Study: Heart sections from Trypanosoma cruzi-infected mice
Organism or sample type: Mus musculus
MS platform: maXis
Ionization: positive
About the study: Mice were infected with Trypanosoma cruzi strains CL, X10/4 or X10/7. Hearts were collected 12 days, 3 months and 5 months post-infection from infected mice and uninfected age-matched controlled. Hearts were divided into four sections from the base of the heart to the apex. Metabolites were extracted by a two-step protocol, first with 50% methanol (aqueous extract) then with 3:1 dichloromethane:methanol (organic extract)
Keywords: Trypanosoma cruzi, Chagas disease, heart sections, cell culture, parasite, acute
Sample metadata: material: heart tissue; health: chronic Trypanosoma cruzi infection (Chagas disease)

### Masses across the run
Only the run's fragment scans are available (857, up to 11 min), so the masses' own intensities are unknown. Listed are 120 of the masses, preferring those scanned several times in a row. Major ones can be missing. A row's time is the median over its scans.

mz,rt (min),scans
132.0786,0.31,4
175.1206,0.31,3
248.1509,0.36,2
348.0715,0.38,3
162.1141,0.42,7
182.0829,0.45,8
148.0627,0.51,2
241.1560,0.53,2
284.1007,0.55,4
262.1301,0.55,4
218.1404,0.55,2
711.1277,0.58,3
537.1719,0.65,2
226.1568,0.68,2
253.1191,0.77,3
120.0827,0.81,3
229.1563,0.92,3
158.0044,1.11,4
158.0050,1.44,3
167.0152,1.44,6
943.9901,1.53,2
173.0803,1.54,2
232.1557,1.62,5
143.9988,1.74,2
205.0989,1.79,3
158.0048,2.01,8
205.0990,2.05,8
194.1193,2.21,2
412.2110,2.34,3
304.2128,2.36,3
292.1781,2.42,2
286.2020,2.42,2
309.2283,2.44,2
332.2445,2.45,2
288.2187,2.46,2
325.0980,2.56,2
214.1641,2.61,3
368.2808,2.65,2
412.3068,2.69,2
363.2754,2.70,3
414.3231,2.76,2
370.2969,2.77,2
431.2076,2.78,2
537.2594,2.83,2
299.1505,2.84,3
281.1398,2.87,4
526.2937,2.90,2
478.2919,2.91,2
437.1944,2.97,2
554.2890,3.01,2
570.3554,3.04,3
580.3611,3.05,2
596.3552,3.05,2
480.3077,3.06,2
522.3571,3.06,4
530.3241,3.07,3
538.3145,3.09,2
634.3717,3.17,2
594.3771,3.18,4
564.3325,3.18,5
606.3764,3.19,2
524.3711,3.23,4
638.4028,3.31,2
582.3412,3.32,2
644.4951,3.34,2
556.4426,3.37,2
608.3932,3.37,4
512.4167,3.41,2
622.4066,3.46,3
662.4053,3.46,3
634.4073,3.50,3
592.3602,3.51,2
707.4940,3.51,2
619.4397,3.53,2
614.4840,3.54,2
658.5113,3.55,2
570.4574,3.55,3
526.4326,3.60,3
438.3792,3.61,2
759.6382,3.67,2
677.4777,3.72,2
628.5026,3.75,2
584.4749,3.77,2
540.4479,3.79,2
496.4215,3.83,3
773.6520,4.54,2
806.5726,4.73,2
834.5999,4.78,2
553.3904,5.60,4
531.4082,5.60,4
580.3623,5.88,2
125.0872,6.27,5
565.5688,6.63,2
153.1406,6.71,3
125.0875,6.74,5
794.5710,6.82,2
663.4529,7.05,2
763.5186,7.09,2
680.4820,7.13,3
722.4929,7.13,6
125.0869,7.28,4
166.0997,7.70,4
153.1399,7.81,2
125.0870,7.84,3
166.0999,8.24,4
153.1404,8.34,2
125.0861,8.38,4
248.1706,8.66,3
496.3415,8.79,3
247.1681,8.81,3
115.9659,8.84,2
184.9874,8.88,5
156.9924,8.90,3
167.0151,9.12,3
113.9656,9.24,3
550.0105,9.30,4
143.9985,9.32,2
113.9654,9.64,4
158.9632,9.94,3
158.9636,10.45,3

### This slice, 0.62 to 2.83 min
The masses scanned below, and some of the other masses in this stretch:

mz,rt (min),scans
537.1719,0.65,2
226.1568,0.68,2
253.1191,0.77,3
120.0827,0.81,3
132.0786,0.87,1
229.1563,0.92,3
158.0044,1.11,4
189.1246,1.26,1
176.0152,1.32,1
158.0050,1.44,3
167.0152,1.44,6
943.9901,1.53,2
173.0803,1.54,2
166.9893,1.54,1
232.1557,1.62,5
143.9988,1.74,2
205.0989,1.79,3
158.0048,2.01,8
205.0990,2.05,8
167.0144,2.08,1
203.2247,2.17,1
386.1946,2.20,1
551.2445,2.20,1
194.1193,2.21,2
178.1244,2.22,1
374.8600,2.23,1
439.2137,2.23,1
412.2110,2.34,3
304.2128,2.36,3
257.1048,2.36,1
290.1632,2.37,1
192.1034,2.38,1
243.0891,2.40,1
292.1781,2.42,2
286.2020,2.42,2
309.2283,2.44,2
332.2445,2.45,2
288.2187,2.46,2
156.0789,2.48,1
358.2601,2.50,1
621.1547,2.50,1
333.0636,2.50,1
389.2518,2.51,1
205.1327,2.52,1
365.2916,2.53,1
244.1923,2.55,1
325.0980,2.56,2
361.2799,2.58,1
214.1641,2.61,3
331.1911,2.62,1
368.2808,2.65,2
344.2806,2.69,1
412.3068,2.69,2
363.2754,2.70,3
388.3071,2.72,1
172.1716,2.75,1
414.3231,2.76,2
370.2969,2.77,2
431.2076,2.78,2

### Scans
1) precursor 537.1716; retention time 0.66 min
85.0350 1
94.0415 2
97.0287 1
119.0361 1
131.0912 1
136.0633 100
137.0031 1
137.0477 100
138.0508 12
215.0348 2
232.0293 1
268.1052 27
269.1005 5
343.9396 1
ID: The ion is C20H25N8O10+. Likely class: Purine nucleosides.

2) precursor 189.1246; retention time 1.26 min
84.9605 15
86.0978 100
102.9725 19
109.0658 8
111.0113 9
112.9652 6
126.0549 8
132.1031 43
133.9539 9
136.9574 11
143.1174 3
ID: Likely formula C8H16N2O3 ([M+H]+, ion C8H17N2O3+).
Fragment ions: 132.1031 = C6H14NO2+ | 126.0549 = C6H8NO2+ | 109.0658 = C7H9O+ | 86.0978 = C5H12N+
Structure candidates for C8H16N2O3 [M+H]+, most likely first: Gly-Ile, CCC(C)C(NC(=O)CN)C(=O)O: 0.15 | Gly-Leu, CC(C)CC(NC(=O)CN)C(=O)O: 0.12 | none of these: 0.73

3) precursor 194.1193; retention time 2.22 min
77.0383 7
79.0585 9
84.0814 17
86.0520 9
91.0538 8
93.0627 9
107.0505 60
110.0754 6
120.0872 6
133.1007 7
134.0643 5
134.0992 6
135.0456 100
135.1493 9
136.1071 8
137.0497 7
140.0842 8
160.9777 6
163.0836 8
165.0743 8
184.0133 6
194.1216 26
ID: Likely formula C11H15NO2 ([M+H]+, ion C11H16NO2+).
Fragment ions: 135.0456 = C8H7O2+ | 133.1007 = C10H13+ | 107.0505 = C7H7O+ | 91.0538 = C7H7+ | 84.0814 = C5H10N+ | 77.0383 = C6H5+

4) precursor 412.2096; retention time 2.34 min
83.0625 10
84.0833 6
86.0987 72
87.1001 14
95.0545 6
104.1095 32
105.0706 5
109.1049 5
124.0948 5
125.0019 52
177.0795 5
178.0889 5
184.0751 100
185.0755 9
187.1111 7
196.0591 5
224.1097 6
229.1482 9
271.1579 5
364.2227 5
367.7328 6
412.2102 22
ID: Tentatively the lipid LPC 9:1;O (C17H34NO8P, [M+H]+).
Fragment ions: 412.2102 = C17H35NO8P+ (precursor) | 224.1097 = C15H14NO+ | 196.0591 = C9H10NO4+ | 187.1111 = C13H15O+ | 105.0706 = C8H9+

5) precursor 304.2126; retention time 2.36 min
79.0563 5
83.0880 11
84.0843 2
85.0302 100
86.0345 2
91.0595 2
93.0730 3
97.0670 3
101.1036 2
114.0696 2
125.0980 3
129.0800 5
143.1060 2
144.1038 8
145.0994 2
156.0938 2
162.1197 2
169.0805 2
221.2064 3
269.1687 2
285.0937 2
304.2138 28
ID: The ion is C15H30NO5+.
Fragment ions: 304.2138 = C15H30NO5+ (precursor) | 144.1038 = C7H14NO2+ | 85.0302 = C4H5O2+

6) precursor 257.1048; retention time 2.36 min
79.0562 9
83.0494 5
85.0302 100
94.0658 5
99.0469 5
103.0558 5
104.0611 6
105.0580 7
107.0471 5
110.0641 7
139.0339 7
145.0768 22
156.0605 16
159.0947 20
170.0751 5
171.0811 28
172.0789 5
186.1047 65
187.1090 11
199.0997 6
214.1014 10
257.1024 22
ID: Likely formula C13H12N4O2 ([M+H]+, ion C13H13N4O2+).
Fragment ions: 257.1024 = C13H13N4O2+ (precursor) | 186.1047 = C11H12N3+ | 145.0768 = C9H9N2+ | 103.0558 = C8H7+ | 94.0658 = C6H8N+ | 85.0302 = C4H5O2+ | 83.0494 = C5H7O+ | 79.0562 = C6H7+
Structure candidates for C13H12N4O2 [M+H]+, most likely first: Lumiflavin, Cc1cc2nc3c(O)nc(=O)nc-3n(C)c2cc1C: 0.46 | 8,9,10-trimethylbenzo[g]pteridine-2,4-dione, Cc1ccc2nc3c(=O)[nH]c(=O)nc-3n(C)c2c1C: 0.10 | 1,7,8-trimethylbenzo[g]pteridine-2,4-dione, Cc1cc2nc3c(=O)[nH]c(=O)n(C)c3nc2cc1C: 0.06 | none of these: 0.38

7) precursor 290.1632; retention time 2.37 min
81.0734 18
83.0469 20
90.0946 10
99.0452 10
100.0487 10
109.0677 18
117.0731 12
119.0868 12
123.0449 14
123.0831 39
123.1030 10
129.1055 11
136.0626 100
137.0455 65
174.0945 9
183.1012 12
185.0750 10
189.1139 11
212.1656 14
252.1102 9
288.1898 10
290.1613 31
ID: Tentative composition C13H24NO6+. A better scan would help confirm this. Much of the strong signal is not assigned to this ion.

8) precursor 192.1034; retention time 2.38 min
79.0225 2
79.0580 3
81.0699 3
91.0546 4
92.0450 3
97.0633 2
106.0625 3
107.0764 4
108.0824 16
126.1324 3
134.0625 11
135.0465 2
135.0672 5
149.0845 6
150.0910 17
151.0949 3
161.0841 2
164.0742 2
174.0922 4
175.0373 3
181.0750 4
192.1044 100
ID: Tentative composition C11H14NO2+. A better scan would help confirm this.
Fragment ions: 192.1044 = C11H14NO2+ (precursor) | 174.0922 = C11H12NO+ | 150.0910 = C9H12NO+ | 108.0824 = C7H10N+ | 97.0633 = C6H9O+ | 91.0546 = C7H7+ | 81.0699 = C6H9+

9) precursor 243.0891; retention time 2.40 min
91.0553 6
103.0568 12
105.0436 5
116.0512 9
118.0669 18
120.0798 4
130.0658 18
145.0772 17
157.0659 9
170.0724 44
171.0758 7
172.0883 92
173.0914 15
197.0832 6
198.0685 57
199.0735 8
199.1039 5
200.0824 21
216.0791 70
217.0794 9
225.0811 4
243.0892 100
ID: [M+H]+ of C12H10N4O2, probably lumichrome, Cc1cc2nc3[nH]c(=O)[nH]c(=O)c3nc2cc1C.
Fragment ions: 243.0892 = C12H11N4O2+ (precursor) | 216.0791 = C11H10N3O2+ | 200.0824 = C11H10N3O+ | 198.0685 = C11H8N3O+ | 197.0832 = C11H9N4+ | 172.0883 = C10H10N3+ | 170.0724 = C10H8N3+ | 145.0772 = C9H9N2+ | 130.0658 = C9H8N+ | 118.0669 = C8H8N+ | 116.0512 = C8H6N+ | 105.0436 = C6H5N2+ | 91.0553 = C7H7+
Structure candidates for C12H10N4O2 [M+H]+, most likely first: lumichrome, Cc1cc2nc3[nH]c(=O)[nH]c(=O)c3nc2cc1C: 0.87 | none of these: 0.13

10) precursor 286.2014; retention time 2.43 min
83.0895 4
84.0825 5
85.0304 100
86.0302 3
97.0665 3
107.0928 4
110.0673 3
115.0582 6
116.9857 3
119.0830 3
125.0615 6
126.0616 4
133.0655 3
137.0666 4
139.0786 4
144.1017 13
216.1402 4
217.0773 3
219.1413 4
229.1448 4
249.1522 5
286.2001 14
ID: Tentative composition C15H28NO4+. Likely class: Fatty Acyls.
Fragment ions: 286.2001 = C15H28NO4+ (precursor) | 229.1448 = C12H21O4+ | 144.1017 = C7H14NO2+ | 125.0615 = C7H9O2+ | 85.0304 = C4H5O2+ | 84.0825 = C5H10N+

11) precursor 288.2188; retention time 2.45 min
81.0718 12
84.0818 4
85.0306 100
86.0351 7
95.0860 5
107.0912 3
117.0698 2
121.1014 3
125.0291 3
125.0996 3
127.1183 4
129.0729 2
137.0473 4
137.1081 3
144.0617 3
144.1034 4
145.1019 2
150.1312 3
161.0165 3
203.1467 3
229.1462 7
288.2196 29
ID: Tentative composition C15H30NO4+. Much of the strong signal is not assigned to this ion.

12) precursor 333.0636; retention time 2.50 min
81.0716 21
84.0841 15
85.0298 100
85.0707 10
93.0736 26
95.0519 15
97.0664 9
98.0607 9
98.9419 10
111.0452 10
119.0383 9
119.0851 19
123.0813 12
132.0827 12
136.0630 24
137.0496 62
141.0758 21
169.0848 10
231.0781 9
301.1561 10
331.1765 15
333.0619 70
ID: Likely Sulfadimethoxine, COc1cc(NS(=O)(=O)c2ccc(N)cc2)nc(OC)n1 or a close isomer (C12H14N4O4S, [M+Na]+). This ion alone may not settle the call.
Fragment ions: 333.0619 = C12H14N4NaO4S+ (precursor) | 231.0781 = C12H11N2O3+ | 123.0813 = C8H11O+ | 111.0452 = C6H7O2+ | 98.0607 = C5H8NO+ | 97.0664 = C6H9O+ | 85.0298 = C4H5O2+ | 81.0716 = C6H9+

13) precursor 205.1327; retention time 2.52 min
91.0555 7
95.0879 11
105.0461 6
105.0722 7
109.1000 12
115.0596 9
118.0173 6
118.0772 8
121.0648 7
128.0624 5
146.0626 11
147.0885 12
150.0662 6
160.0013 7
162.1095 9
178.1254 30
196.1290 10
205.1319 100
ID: Tentative composition C12H17N2O+. A better scan would help confirm this.

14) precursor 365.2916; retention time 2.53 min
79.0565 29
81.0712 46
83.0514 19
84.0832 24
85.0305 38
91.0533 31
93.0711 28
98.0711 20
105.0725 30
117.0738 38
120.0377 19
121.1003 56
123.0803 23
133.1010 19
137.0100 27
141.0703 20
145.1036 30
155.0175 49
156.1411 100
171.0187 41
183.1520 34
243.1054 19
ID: The ion is C20H37N4O2+. A better scan would help confirm this. Much of the strong signal is not assigned to this ion.

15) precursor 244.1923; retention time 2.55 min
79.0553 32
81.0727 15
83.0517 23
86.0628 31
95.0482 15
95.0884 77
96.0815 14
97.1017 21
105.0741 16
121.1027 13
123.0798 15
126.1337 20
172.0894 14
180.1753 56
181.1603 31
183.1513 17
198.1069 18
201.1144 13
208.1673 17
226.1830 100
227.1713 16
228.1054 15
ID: Tentatively N-Undecanoylglycine, CCCCCCCCCCC(=O)NCC(=O)O or a related isomer (C13H25NO3, [M+H]+).
Fragment ions: 226.1830 = C13H24NO2+ | 208.1673 = C13H22NO+ | 181.1603 = C12H21O+ | 180.1753 = C12H22N+ | 123.0798 = C8H11O+ | 121.1027 = C9H13+ | 97.1017 = C7H13+ | 96.0815 = C6H10N+ | 95.0482 = C6H7O+ | 79.0553 = C6H7+
Structure candidates for C13H25NO3 [M+H]+, most likely first: N-Undecanoylglycine, CCCCCCCCCCC(=O)NCC(=O)O: 0.45 | none of these: 0.55

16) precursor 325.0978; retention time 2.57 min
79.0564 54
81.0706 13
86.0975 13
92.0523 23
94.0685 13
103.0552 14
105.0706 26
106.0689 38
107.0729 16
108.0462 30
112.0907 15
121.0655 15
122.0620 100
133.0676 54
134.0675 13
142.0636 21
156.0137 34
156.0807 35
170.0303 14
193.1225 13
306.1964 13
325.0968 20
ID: Tentative composition C13H17N4O4S+.
Fragment ions: 325.0968 = C13H17N4O4S+ (precursor) | 156.0807 = C11H10N+ | 142.0636 = C10H8N+ | 133.0676 = C6H13OS+ | 121.0655 = C8H9O+ | 106.0689 = C4H12NS+ | 105.0706 = C8H9+ | 103.0552 = C8H7+ | 92.0523 = C3H10NS+ | 86.0975 = C5H12N+ | 81.0706 = C6H9+
Structure candidates for C13H16N4O4S [M+H]+, most likely first: CCOc1ncnc(NS(=O)(=O)c2ccc(N)cc2)c1OC: 0.21 | CNc1ccc(S(=O)(=O)Nc2ncnc(OC)c2OC)cc1: 0.05 | none of these: 0.74

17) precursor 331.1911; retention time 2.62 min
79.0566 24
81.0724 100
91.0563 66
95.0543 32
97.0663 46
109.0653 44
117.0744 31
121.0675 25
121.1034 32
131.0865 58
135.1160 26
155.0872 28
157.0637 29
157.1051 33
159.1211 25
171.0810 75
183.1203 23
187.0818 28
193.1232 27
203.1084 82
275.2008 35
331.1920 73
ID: The ion is C20H27O4+.

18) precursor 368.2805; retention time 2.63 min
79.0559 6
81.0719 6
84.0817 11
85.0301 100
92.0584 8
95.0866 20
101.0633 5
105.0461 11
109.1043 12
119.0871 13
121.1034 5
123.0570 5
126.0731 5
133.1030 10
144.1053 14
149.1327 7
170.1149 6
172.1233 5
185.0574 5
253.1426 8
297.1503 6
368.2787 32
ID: Tentative composition C21H38NO4+.
Fragment ions: 368.2787 = C21H38NO4+ (precursor) | 253.1426 = C14H21O4+ | 149.1327 = C11H17+ | 133.1030 = C10H13+ | 119.0871 = C9H11+ | 95.0866 = C7H11+ | 85.0301 = C4H5O2+ | 84.0817 = C5H10N+ | 81.0719 = C6H9+ | 79.0559 = C6H7+

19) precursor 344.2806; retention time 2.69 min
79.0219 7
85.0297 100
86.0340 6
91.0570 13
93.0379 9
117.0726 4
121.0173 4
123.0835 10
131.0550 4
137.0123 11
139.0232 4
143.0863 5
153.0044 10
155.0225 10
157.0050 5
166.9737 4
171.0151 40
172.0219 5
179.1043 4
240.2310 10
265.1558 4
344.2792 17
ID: Tentative composition C19H38NO4+. A better scan would help confirm this.
Fragment ions: 344.2792 = C19H38NO4+ (precursor) | 240.2310 = C15H30NO+ | 143.0863 = C11H11+ | 85.0297 = C4H5O2+

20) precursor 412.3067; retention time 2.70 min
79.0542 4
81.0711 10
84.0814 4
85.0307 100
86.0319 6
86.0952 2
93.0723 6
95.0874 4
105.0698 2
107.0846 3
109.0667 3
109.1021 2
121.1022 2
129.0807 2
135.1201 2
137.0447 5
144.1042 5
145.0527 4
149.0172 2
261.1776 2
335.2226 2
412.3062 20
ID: The ion is C23H42NO5+. Much of the strong signal is not assigned to this ion.

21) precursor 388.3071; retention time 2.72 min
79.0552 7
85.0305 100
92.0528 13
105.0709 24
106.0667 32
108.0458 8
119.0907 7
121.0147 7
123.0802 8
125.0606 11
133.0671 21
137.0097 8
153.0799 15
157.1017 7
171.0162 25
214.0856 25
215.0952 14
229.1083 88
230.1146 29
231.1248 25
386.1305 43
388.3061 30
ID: Tentative composition C21H42NO5+. A better scan would help confirm this. Much of the strong signal is not assigned to this ion.

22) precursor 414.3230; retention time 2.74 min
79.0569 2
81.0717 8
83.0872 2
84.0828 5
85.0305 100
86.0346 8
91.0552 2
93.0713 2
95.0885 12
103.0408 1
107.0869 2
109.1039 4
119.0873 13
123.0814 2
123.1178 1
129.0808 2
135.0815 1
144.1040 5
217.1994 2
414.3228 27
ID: Tentative composition C23H44NO5+. Much of the strong signal is not assigned to this ion.

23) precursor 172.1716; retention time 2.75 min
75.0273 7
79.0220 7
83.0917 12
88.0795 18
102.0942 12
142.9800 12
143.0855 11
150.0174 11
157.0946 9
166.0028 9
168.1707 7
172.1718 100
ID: Tentative composition C10H22NO+. A better scan would help confirm this.

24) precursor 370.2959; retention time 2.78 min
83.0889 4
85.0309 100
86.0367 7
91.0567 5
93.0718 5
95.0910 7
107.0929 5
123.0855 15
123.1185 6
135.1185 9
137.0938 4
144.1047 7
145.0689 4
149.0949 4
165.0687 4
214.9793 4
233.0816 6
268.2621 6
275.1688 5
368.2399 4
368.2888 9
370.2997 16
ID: The ion is C21H40NO4+. Much of the strong signal is not assigned to this ion.

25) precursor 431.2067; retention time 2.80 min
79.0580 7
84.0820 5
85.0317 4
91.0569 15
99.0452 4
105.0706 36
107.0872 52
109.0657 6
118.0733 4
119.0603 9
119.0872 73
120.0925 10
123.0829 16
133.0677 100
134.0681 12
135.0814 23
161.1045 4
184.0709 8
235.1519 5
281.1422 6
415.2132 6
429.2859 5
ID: Tentative composition C22H32NaO7+. A better scan would help confirm this.
Fragment ions: 235.1519 = C11H23O5+ | 135.0814 = C9H11O+ | 119.0872 = C9H11+ | 109.0657 = C7H9O+ | 107.0872 = C8H11+ | 105.0706 = C8H9+ | 99.0452 = C5H7O2+

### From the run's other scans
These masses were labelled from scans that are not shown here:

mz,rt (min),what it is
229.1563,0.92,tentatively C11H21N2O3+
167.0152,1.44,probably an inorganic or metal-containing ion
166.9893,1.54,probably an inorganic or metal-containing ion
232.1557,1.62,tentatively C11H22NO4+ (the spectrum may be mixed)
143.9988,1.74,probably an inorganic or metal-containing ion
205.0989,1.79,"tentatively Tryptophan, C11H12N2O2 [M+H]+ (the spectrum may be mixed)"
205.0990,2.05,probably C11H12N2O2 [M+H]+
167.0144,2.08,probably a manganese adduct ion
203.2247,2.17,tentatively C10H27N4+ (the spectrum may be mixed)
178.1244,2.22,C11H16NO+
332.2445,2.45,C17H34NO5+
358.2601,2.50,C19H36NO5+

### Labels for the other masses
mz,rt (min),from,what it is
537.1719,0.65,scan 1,C20H25N8O10+
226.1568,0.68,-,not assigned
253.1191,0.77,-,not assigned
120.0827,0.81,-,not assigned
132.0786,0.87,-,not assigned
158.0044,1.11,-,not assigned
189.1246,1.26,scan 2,probably C8H16N2O3 [M+H]+
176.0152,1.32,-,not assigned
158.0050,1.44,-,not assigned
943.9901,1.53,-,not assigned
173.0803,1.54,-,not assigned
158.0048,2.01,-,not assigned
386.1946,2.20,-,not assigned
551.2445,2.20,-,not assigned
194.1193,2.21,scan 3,probably C11H15NO2 [M+H]+
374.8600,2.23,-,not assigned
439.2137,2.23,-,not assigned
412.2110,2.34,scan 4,"tentatively LPC 9:1;O, C17H34NO8P [M+H]+"
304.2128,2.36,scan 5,C15H30NO5+
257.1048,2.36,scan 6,probably C13H12N4O2 [M+H]+
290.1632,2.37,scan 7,tentatively C13H24NO6+ (the spectrum may be mixed)
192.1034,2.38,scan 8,tentatively C11H14NO2+
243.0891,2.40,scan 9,"likely lumichrome, C12H10N4O2 [M+H]+"
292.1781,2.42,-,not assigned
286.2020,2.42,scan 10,tentatively C15H28NO4+
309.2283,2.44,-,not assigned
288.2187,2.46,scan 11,tentatively C15H30NO4+ (the spectrum may be mixed)
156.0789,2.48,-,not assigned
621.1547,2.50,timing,"probably [2M+H]+ of the molecule that gives 333.0636 (likely Sulfadimethoxine or an isomer), often an added standard"
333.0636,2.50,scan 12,"likely Sulfadimethoxine or an isomer, C12H14N4O4S [M+Na]+, often an added standard"
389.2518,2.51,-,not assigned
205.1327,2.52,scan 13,tentatively C12H17N2O+
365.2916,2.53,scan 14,probably C20H37N4O2+ (the spectrum may be mixed)
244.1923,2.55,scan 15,"tentatively N-Undecanoylglycine or an isomer, C13H25NO3 [M+H]+"
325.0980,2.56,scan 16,tentatively C13H17N4O4S+
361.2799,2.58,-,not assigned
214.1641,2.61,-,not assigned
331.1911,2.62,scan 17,probably C20H27O4+
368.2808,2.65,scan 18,tentatively C21H38NO4+
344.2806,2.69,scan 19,tentatively C19H38NO4+
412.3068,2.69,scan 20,probably C23H42NO5+ (the spectrum may be mixed)
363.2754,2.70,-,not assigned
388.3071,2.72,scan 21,tentatively C21H42NO5+ (the spectrum may be mixed)
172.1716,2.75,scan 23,tentatively C10H22NO+
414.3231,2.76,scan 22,tentatively C23H44NO5+ (the spectrum may be mixed)
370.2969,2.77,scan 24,probably C21H40NO4+ (the spectrum may be mixed)
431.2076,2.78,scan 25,tentatively C22H32NaO7+

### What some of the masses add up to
- At 2.50 min, 2 masses probably come from one molecule, likely Sulfadimethoxine or an isomer (C12H14N4O4S), often an added standard: 333.0636 [M+Na]+ and 621.1547 [2M+H]+.